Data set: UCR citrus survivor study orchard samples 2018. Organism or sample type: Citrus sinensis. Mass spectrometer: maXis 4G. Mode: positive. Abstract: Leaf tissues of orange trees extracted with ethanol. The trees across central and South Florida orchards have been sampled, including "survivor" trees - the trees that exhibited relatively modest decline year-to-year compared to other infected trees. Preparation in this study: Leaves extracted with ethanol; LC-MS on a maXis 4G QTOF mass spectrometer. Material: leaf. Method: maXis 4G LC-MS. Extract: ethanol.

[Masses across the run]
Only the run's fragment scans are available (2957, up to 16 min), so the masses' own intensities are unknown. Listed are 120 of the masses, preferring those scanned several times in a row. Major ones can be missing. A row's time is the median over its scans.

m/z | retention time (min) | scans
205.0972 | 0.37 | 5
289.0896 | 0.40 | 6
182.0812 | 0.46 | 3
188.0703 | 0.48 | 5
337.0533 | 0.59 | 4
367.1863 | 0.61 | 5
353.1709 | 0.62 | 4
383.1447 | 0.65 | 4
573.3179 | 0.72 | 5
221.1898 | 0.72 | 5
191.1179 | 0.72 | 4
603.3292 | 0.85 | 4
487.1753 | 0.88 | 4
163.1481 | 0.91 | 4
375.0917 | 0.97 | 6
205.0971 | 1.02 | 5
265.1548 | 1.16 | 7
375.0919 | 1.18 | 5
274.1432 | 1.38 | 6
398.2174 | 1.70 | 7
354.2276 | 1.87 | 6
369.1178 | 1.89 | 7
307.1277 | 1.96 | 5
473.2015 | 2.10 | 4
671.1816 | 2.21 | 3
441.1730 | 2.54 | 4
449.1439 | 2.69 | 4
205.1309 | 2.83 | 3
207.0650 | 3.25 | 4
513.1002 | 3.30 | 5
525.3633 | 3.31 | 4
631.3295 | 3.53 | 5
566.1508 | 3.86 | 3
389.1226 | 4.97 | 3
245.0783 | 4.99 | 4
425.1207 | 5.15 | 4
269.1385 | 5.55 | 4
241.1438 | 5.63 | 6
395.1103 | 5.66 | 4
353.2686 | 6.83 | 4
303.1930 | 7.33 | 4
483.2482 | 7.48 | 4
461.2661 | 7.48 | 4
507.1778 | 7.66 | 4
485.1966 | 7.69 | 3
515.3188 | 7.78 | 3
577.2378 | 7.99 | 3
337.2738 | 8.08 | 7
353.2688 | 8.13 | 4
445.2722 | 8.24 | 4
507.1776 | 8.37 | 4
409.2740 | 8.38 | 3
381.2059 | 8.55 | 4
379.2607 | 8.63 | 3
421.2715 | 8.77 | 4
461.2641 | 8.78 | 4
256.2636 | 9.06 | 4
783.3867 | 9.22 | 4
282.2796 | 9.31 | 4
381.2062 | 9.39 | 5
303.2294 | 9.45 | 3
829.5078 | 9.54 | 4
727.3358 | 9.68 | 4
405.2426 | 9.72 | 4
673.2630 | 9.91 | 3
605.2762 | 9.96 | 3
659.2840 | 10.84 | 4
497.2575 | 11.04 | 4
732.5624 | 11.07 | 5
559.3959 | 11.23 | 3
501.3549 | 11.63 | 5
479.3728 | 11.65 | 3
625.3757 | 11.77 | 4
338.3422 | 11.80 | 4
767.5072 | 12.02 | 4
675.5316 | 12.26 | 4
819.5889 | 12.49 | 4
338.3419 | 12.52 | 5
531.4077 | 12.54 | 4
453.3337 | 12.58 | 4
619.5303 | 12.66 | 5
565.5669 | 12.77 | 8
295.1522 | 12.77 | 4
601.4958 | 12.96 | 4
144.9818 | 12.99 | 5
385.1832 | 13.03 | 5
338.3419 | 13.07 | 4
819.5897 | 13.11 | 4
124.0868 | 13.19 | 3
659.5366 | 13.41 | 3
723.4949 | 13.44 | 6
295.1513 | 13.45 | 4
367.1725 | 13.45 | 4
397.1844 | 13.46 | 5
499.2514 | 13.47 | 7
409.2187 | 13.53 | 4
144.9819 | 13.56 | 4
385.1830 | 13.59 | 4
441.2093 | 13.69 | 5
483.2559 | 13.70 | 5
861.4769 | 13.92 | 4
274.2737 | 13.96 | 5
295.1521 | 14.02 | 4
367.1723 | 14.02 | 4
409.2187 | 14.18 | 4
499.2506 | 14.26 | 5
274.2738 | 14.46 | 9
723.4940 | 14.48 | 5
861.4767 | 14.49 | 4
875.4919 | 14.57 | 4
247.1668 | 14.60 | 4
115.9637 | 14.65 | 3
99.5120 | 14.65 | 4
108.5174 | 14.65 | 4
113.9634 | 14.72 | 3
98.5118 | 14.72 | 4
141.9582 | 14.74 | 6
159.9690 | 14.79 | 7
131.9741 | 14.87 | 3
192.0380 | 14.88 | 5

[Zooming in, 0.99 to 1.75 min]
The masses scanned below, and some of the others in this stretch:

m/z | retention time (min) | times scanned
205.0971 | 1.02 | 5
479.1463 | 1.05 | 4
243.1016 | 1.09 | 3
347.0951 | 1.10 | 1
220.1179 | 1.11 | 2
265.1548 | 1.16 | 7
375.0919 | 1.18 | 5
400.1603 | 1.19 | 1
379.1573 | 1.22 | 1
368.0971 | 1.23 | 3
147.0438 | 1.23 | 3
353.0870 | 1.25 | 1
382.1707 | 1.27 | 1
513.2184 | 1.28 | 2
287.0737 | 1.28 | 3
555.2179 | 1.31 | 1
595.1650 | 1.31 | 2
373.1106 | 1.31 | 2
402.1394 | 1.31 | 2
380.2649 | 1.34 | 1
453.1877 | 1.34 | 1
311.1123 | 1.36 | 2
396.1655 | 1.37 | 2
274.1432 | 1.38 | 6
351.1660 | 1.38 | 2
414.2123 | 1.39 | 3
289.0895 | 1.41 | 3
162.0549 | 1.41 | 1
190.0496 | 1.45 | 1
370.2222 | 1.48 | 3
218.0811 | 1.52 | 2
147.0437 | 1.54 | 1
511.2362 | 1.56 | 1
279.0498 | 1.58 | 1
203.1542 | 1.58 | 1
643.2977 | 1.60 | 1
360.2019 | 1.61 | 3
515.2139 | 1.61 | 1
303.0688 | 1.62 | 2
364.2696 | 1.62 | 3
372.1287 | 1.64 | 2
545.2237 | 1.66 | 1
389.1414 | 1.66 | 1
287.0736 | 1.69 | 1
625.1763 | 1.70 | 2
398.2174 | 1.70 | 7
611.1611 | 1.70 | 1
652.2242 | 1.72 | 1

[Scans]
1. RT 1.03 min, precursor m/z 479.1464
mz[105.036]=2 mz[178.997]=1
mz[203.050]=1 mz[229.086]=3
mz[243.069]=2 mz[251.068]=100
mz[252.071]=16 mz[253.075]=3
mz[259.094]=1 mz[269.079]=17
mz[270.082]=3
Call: The ion is C28H24NaO6+.
Peak assignments:
  251.068 C16H11O3+
  269.079 C16H13O4+

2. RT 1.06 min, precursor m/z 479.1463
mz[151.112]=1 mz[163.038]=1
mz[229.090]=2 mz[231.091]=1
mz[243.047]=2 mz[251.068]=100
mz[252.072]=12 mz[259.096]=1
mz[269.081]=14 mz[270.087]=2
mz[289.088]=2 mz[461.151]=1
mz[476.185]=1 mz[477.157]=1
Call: The ion is C28H24NaO6+. Likely class: Coumarins and derivatives.
Peak assignments:
  251.068 C14H12NaO3+
  269.081 C16H13O4+

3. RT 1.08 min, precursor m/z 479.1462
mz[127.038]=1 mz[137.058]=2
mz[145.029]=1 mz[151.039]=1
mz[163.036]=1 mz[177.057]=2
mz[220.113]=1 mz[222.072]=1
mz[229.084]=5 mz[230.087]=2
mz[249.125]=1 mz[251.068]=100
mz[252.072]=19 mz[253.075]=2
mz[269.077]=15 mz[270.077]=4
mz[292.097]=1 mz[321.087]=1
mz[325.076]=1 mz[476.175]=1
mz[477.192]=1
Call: The ion is C28H24NaO6+.
Peak assignments:
  229.084 C14H13O3+
  251.068 C14H12NaO3+
  269.077 C14H14NaO4+

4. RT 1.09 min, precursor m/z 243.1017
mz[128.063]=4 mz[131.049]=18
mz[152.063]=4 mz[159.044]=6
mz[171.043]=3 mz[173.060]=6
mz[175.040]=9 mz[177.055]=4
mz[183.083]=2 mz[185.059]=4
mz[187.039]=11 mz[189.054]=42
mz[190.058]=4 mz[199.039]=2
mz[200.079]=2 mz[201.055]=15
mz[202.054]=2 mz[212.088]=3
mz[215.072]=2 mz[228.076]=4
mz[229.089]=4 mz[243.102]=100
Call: The ion is C15H15O3+. Likely class: Coumarins and derivatives.
Peak assignments:
  131.049 C9H7O+
  159.044 C10H7O2+ loss of C5H8O
  171.043 C11H7O2+ loss of C4H8O
  173.060 C11H9O2+ loss of C4H6O
  177.055 C10H9O3+ loss of C5H6
  185.059 C12H9O2+ loss of C3H6O
  187.039 C11H7O3+ loss of C4H8
  189.054 C11H9O3+ loss of C4H6
  243.102 C15H15O3+ (precursor)

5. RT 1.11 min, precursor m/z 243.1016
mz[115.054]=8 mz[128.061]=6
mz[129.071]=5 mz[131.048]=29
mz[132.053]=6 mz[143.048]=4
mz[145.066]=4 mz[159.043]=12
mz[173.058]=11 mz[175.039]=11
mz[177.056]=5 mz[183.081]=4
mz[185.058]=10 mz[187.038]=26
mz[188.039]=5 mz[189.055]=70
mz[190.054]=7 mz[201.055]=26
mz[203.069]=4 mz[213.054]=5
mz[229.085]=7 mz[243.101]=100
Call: The ion is C15H15O3+. Likely class: Coumarins and derivatives.
Peak assignments:
  115.054 C9H7+
  131.048 C9H7O+
  143.048 C10H7O+
  159.043 C10H7O2+ loss of C5H8O
  173.058 C11H9O2+ loss of C4H6O
  175.039 C10H7O3+ loss of C5H8
  185.058 C12H9O2+ loss of C3H6O
  187.038 C11H7O3+ loss of C4H8
  189.055 C11H9O3+ loss of C4H6
  203.069 C12H11O3+ loss of C3H4
  213.054 C13H9O3+ loss of C2H6
  229.085 C14H13O3+ loss of CH2
  243.101 C15H15O3+ (precursor)

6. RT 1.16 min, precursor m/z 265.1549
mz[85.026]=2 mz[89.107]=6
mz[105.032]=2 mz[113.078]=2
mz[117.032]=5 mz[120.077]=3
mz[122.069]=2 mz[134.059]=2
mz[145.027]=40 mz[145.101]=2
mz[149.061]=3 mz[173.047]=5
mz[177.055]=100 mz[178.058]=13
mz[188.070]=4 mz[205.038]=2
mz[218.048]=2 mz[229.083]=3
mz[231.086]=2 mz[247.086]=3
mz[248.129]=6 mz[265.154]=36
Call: Feruloylputrescine, COc1cc(C=CC(=O)NCCCCN)ccc1O; C14H20N2O3, [M+H]+. No standard was run. Likely class: Cinnamic acids and derivatives.
Peak assignments:
  89.107 C4H13N2+
  117.032 C8H5O+
  145.027 C9H5O2+
  177.055 C10H9O3+ feruloyl acylium
  188.070 C11H10NO2+
  265.154 C14H21N2O3+ (precursor)
Structure candidates for C14H20N2O3 [M+H]+, most likely first:
  Feruloylputrescine, COc1cc(C=CC(=O)NCCCCN)ccc1O: 0.95
  other: 0.05

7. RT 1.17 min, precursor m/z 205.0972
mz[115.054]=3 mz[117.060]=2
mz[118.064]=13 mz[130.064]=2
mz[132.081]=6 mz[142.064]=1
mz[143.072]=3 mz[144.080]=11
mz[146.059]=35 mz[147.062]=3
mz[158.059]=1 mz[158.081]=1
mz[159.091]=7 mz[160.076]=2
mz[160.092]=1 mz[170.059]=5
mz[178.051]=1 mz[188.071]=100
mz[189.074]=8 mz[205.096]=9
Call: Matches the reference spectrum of Tryptophan. Formula C11H12N2O2, ion [M+H]+, structure NC(Cc1c[nH]c2ccccc12)C(=O)O. The isomer O=C(O)CNCc1c[nH]c2ccccc12 fits about as well.
Peak assignments:
  115.054 C9H7+ loss of C2H6N2O2
  118.064 C8H8N+ loss of C3H5NO2
  132.081 C9H10N+ loss of C2H3NO2
  142.064 C10H8N+ loss of CH5NO2
  144.080 C10H10N+ loss of CH3NO2
  146.059 C9H8NO+ loss of C2H5NO
  159.091 C10H11N2+ loss of CH2O2
  160.076 C10H10NO+ loss of CH3NO
  170.059 C11H8NO+ loss of H2O + NH3
  188.071 C11H10NO2+ loss of NH3
  205.096 C11H13N2O2+ (precursor)

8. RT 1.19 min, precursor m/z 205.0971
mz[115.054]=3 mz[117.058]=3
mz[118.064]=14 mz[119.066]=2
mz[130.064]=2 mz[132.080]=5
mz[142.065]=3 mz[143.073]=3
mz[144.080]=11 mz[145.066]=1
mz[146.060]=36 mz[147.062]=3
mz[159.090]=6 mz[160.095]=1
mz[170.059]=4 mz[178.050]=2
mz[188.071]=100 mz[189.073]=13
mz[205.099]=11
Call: Level 2: Tryptophan | C11H12N2O2 | [M+H]+ | NC(Cc1c[nH]c2ccccc12)C(=O)O Alternative with the same formula: O=C(O)CNCc1c[nH]c2ccccc12.
Peak assignments:
  115.054 C9H7+ loss of C2H6N2O2
  118.064 C8H8N+ loss of C3H5NO2
  130.064 C9H8N+ loss of C2H5NO2
  132.080 C9H10N+ loss of C2H3NO2
  142.065 C10H8N+ loss of CH5NO2
  144.080 C10H10N+ loss of CH3NO2
  146.060 C9H8NO+ loss of C2H5NO
  159.090 C10H11N2+ loss of CH2O2
  170.059 C11H8NO+ loss of H2O + NH3
  205.099 C11H13N2O2+ (precursor)

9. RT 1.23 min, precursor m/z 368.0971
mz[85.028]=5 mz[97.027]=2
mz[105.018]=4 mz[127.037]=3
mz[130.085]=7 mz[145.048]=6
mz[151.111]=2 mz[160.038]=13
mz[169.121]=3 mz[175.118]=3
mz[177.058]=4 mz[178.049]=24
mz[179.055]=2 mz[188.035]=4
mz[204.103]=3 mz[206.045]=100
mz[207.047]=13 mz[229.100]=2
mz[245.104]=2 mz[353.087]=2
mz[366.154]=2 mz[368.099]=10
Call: C16H18NO9+; most likely C16H17NO9 as [M+H]+. No structure assigned.
Peak assignments:
  85.028 C4H5O2+
  105.018 C3H5O4+
  130.085 C6H12NO2+
  145.048 C6H9O4+
  160.038 C9H6NO2+
  178.049 C9H8NO3+
  206.045 C10H8NO4+
  368.099 C16H18NO9+ (precursor)
Structure candidates for C16H17NO9 [M+H]+, most likely first:
  Xanthurenate-8-O-glucoside, O=C(O)c1cc(O)c2cccc(OC3OC(CO)C(O)C(O)C3O)c2n1: 0.16
  other: 0.84

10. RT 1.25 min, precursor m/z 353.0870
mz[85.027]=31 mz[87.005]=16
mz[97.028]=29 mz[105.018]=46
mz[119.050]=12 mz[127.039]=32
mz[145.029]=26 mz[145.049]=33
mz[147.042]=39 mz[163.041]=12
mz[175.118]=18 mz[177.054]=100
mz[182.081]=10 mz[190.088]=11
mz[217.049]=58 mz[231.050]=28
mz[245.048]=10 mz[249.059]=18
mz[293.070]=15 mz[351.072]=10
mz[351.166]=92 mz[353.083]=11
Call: The ion is C16H17O9+.
Peak assignments:
  85.027 C4H5O2+
  97.028 C5H5O2+
  105.018 C3H5O4+
  127.039 C6H7O3+
  145.049 C6H9O4+
  177.054 C10H9O3+
  217.049 C12H9O4+
  231.050 C9H11O7+
  249.059 C9H13O8+
  353.083 C16H17O9+ (precursor)

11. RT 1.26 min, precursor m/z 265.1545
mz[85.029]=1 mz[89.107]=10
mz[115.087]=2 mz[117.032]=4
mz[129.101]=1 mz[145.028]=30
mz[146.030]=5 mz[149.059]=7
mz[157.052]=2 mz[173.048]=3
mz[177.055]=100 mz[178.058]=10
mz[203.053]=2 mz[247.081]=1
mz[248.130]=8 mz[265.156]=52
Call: Putatively Feruloylputrescine (C14H20N2O3, [M+H]+): Oc1ccc(C=CC(=O)NCCCCN)cc1OC. Compound class: Phenylpropanoids and polyketides / Cinnamic acids and derivatives.
Peak assignments:
  89.107 C4H13N2+
  145.028 C9H5O2+
  149.059 C9H9O2+
  177.055 C10H9O3+ feruloyl acylium
  265.156 C14H21N2O3+ (precursor)

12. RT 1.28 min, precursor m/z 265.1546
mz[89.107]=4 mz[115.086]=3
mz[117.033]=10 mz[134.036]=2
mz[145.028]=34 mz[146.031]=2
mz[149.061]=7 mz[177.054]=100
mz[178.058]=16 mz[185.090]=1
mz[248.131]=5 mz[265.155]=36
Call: Putatively Feruloylputrescine (C14H20N2O3, [M+H]+): COc1cc(C=CC(=O)NCCCCN)ccc1O. Belongs to Cinnamic acids and derivatives.
Peak assignments:
  89.107 C4H13N2+
  115.086 C5H11N2O+
  117.033 C8H5O+
  145.028 C9H5O2+
  177.054 C10H9O3+ feruloyl acylium
  265.155 C14H21N2O3+ (precursor)

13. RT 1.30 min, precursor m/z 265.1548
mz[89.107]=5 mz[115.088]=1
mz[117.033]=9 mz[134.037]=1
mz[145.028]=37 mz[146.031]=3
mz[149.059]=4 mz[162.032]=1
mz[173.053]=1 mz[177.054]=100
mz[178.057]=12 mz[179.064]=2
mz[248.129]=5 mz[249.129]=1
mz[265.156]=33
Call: Neutral formula C14H20N2O3 ([M+H]+); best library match Feruloylputrescine, SMILES COc1cc(C=CC(=O)NCCCCN)ccc1O. Regioisomers cannot be ruled out by MS2. (Phenylpropanoids and polyketides / Cinnamic acids and derivatives).
Peak assignments:
  89.107 C4H13N2+
  117.033 C8H5O+
  145.028 C9H5O2+
  149.059 C9H9O2+
  177.054 C10H9O3+ feruloyl acylium
  265.156 C14H21N2O3+ (precursor)

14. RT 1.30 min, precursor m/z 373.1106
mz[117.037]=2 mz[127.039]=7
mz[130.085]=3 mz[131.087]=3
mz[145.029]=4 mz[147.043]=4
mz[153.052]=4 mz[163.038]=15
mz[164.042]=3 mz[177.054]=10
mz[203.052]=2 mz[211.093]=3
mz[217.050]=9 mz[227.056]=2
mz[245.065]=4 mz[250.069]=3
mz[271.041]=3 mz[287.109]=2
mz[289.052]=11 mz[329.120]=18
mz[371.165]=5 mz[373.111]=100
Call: C14H22NaO10+; most likely C14H22O10 as [M+Na]+. No structure assigned.
Peak assignments:
  127.039 C6H7O3+
  145.029 C9H5O2+
  147.043 C9H7O2+
  153.052 C6H10NaO3+
  163.038 C9H7O3+
  177.054 C10H9O3+
  203.052 C6H12NaO6+
  211.093 C9H16NaO4+
  245.065 C10H13O7+
  271.041 C9H12NaO8+
  287.109 C11H20NaO7+ loss of C3H2O3
  289.052 C9H14NaO9+ loss of C5H8O
  329.120 C13H22NaO8+ loss of CO2
  373.111 C14H22NaO10+ (precursor)

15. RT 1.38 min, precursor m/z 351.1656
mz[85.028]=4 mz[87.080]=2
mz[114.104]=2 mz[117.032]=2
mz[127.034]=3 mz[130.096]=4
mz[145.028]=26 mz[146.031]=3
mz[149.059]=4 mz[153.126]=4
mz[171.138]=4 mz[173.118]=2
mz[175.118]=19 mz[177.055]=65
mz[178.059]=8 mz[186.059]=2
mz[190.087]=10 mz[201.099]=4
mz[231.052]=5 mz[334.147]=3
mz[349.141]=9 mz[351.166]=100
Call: C16H23N4O5+; most likely C16H22N4O5 as [M+H]+. No structure assigned.
Peak assignments:
  85.028 C4H5O2+
  130.096 C5H12N3O+
  145.028 C9H5O2+
  149.059 C9H9O2+
  153.126 C10H17O+
  171.138 C10H19O2+
  175.118 C6H15N4O2+
  177.055 C10H9O3+
  190.087 C11H12NO2+
  351.166 C16H23N4O5+ (precursor)
Structure candidates for C16H22N4O5 [M+H]+, most likely first:
  COc1cc(C=CC(=O)NC(CCCNC(=N)N)C(=O)O)ccc1O (in silico): 0.13
  other: 0.87

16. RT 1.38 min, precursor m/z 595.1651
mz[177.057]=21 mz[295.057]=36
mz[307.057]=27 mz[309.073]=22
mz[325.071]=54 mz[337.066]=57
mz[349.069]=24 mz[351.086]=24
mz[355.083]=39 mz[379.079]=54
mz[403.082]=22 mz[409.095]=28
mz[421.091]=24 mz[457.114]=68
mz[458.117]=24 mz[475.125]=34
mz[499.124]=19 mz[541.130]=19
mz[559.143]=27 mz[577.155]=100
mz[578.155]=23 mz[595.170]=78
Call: Putatively Vicenin 2 (C27H30O15, [M+H]+): O=c1cc(-c2ccc(O)cc2)oc2c(C3OC(CO)C(O)C(O)C3O)c(O)c(C3OC(CO)C(O)C(O)C3O)c(O)c12.
Peak assignments:
  309.073 C18H13O5+
  325.071 C18H13O6+
  351.086 C20H15O6+
  409.095 C15H21O13+
  499.124 C25H23O11+
  541.130 C27H25O12+ loss of 3 H2O
  559.143 C27H27O13+ loss of 2 H2O
  577.155 C27H29O14+ loss of H2O
  595.170 C27H31O15+ (precursor)

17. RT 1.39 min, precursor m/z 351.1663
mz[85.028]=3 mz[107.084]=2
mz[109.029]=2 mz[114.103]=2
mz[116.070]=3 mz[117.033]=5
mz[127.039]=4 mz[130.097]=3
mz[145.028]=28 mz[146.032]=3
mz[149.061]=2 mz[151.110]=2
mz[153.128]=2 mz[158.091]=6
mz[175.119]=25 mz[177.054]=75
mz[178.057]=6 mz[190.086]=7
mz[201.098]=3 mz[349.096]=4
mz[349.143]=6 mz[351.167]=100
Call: C16H23N4O5+; most likely C16H22N4O5 as [M+H]+. No structure assigned.
Peak assignments:
  85.028 C4H5O2+
  116.070 C5H10NO2+
  117.033 C8H5O+
  127.039 C6H7O3+
  145.028 C9H5O2+
  175.119 C6H15N4O2+
  177.054 C10H9O3+
  190.086 C11H12NO2+
  201.098 C7H13N4O3+
  351.167 C16H23N4O5+ (precursor)
Structure candidates for C16H22N4O5 [M+H]+, most likely first:
  COc1cc(C=CC(=O)NC(CCCNC(=N)N)C(=O)O)ccc1O (in silico): 0.13
  other: 0.87

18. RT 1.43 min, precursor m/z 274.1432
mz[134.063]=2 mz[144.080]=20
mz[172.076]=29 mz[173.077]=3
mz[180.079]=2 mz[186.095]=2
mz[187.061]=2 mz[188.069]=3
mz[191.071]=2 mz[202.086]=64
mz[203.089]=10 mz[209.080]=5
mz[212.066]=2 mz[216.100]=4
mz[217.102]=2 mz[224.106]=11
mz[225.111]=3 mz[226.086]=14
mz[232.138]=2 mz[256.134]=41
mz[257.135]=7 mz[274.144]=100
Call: C16H20NO3+; most likely C16H19NO3 as [M+H]+. No structure assigned. Likely class: Quinolines and derivatives.
Peak assignments:
  144.080 C10H10N+
  172.076 C11H10NO+
  202.086 C12H12NO2+ loss of C4H8O
  216.100 C13H14NO2+ loss of C3H6O
  224.106 C15H14NO+
  226.086 C14H12NO2+
  256.134 C16H18NO2+ loss of H2O
  274.144 C16H20NO3+ (precursor)
Structure candidates, most likely first:
  COc1c(CC2OC2(C)C)c(=O)n(C)c2ccccc12 as [M+H]+: 0.14
  Edulinine, COc1c(CC(O)C(C)(C)O)c(=O)n(C)c2ccccc12 as [M+H-H2O]+: 0.11
  Orijanone, COc1c(CC(=O)C(C)C)c(=O)n(C)c2ccccc12 as [M+H]+: 0.11
  COc1c2c(nc3c(C)cccc13)OC(C(C)(C)O)C2 as [M+H]+ (in silico): 0.06
  other: 0.58

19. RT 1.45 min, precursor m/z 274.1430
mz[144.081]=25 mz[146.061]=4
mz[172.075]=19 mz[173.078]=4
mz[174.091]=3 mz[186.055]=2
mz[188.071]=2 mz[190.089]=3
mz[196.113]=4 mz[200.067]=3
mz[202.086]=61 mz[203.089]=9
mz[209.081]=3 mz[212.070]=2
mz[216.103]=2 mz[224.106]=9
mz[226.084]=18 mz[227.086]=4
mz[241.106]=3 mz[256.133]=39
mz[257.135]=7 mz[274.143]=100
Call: C16H20NO3+; most likely C16H19NO3 as [M+H]+. No structure assigned. Likely class: Quinolines and derivatives.
Peak assignments:
  144.081 C10H10N+
  172.075 C11H10NO+
  174.091 C11H12NO+
  202.086 C12H12NO2+ loss of C4H8O
  224.106 C15H14NO+
  256.133 C16H18NO2+ loss of H2O
  274.143 C16H20NO3+ (precursor)
Structure candidates, most likely first:
  COc1c(CC2OC2(C)C)c(=O)n(C)c2ccccc12 as [M+H]+: 0.14
  Edulinine, COc1c(CC(O)C(C)(C)O)c(=O)n(C)c2ccccc12 as [M+H-H2O]+: 0.11
  Orijanone, COc1c(CC(=O)C(C)C)c(=O)n(C)c2ccccc12 as [M+H]+: 0.11
  COc1c2c(nc3c(C)cccc13)OC(C(C)(C)O)C2 as [M+H]+ (in silico): 0.06
  other: 0.58

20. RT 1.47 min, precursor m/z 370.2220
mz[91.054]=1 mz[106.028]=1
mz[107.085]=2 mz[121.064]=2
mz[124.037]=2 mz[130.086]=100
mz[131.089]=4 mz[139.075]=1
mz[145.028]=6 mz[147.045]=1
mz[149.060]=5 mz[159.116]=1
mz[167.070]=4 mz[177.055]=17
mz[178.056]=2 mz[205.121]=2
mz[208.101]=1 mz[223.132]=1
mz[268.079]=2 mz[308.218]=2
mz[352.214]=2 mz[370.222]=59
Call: Level 4: C19H31NO6 | [M+H]+.
Peak assignments:
  130.086 C6H12NO2+
  145.028 C9H5O2+
  149.060 C9H9O2+
  177.055 C10H9O3+
  370.222 C19H32NO6+ (precursor)

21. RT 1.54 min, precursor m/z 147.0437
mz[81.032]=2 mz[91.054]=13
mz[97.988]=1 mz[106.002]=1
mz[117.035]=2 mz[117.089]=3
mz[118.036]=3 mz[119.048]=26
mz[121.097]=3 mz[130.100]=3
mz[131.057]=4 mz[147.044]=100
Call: The ion is C9H7O2+.
Peak assignments:
  91.054 C7H7+ loss of C2O2
  119.048 C8H7O+ loss of CO
  147.044 C9H7O2+ (precursor)

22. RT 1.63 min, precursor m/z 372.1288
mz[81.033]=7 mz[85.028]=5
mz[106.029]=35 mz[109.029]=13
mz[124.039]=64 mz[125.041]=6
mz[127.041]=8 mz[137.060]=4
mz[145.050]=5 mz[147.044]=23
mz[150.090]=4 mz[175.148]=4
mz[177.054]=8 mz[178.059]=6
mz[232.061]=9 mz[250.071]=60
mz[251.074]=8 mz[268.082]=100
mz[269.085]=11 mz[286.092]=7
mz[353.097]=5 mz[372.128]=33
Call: C16H22NO9+; most likely C16H21NO9 as [M+H]+. No structure assigned.
Peak assignments:
  81.033 C5H5O+
  85.028 C4H5O2+
  106.029 C6H4NO+
  124.039 C6H6NO2+
  145.050 C6H9O4+
  147.044 C9H7O2+
  150.090 C9H12NO+
  177.054 C10H9O3+
  250.071 C12H12NO5+
  268.082 C12H14NO6+
  286.092 C12H16NO7+ loss of C4H6O2
  372.128 C16H22NO9+ (precursor)
Structure candidates for C16H21NO9 [M+H]+, most likely first:
  CC(C)(OC1OC(COC(=O)c2cccnc2)C(O)C(O)C1O)C(=O)O (in silico): 0.13
  other: 0.87

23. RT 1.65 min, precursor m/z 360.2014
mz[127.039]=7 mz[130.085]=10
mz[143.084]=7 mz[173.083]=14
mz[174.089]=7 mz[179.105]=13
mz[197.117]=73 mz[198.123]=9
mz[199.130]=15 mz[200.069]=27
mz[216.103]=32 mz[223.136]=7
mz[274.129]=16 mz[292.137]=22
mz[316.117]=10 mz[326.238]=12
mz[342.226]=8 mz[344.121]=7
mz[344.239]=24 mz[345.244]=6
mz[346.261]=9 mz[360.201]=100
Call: Precursor loses C5H8 to 292.137. Low-mass fragments fit 127.039 C6H7O3+. No confident formula. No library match.

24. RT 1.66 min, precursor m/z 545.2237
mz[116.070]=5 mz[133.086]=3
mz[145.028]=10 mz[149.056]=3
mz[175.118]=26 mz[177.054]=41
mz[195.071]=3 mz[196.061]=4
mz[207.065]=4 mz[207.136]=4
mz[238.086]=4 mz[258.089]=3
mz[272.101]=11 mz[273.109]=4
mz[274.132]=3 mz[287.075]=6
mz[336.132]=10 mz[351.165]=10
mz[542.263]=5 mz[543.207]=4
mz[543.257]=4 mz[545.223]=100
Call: Low-mass fragments fit 133.086 C6H13O3+, 116.070 C5H10NO2+. No confident formula. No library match.

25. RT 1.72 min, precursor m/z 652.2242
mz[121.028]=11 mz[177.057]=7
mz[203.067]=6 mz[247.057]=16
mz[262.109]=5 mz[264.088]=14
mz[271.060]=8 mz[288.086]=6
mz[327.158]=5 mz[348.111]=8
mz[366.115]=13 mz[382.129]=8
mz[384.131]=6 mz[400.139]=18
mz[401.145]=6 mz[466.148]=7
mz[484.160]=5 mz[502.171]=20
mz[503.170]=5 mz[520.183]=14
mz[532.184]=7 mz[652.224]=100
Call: C30H38NO15+; most likely C30H37NO15 as [M+H]+. No structure assigned.
Peak assignments:
  121.028 C7H5O2+
  177.057 C13H7N+•
  271.060 C15H11O5+
  288.086 C15H14NO5+
  327.158 C20H23O4+
  348.111 C10H22NO12+
  366.115 C17H20NO8+
  400.139 C21H22NO7+
  484.160 C25H26NO9+
  502.171 C25H28NO10+
  503.170 C29H27O8+
  652.224 C30H38NO15+ (precursor)

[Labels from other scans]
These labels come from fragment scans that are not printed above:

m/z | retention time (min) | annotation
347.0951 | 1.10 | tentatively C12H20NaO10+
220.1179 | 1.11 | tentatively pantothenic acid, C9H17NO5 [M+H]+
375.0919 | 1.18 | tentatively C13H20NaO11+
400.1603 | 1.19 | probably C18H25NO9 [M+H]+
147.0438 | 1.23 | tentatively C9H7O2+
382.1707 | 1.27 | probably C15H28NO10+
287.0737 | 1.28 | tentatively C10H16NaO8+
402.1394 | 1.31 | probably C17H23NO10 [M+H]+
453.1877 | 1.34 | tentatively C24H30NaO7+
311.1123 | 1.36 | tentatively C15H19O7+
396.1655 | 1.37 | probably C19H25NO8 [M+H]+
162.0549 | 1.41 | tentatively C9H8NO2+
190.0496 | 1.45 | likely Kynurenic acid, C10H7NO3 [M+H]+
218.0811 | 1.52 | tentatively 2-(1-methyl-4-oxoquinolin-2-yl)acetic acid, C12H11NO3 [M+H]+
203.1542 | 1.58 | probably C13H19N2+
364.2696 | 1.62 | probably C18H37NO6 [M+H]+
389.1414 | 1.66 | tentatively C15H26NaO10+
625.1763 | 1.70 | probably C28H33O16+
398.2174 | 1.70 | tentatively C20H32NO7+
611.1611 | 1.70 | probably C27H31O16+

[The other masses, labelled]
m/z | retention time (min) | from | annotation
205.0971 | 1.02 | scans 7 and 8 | putatively Tryptophan or an isomer, C11H12N2O2 [M+H]+
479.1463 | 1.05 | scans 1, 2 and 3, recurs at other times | C28H24NaO6+ (perhaps background, or a peak's tail)
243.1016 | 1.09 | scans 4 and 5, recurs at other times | C15H15O3+ (perhaps background, or a peak's tail)
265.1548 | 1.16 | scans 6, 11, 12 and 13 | Feruloylputrescine, C14H20N2O3 [M+H]+
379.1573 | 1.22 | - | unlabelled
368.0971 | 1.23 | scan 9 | probably C16H17NO9 [M+H]+
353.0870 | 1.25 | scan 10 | C16H17O9+
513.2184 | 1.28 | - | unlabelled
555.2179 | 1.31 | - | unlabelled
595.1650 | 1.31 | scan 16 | putatively Vicenin 2, C27H30O15 [M+H]+
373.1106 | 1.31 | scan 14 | probably C14H22O10 [M+Na]+
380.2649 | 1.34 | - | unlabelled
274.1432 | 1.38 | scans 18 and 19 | probably C16H19NO3 [M+H]+
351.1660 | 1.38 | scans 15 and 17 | probably C16H22N4O5 [M+H]+
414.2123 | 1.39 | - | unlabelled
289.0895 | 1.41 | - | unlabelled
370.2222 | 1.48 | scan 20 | probably C19H31NO6 [M+H]+
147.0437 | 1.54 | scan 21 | C9H7O2+
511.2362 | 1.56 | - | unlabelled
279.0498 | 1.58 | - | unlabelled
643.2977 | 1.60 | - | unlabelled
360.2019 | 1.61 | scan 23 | unlabelled
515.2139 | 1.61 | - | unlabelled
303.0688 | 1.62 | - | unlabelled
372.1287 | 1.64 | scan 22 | probably C16H21NO9 [M+H]+
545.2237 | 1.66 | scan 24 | unlabelled
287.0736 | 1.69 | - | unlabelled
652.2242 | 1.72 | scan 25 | probably C30H37NO15 [M+H]+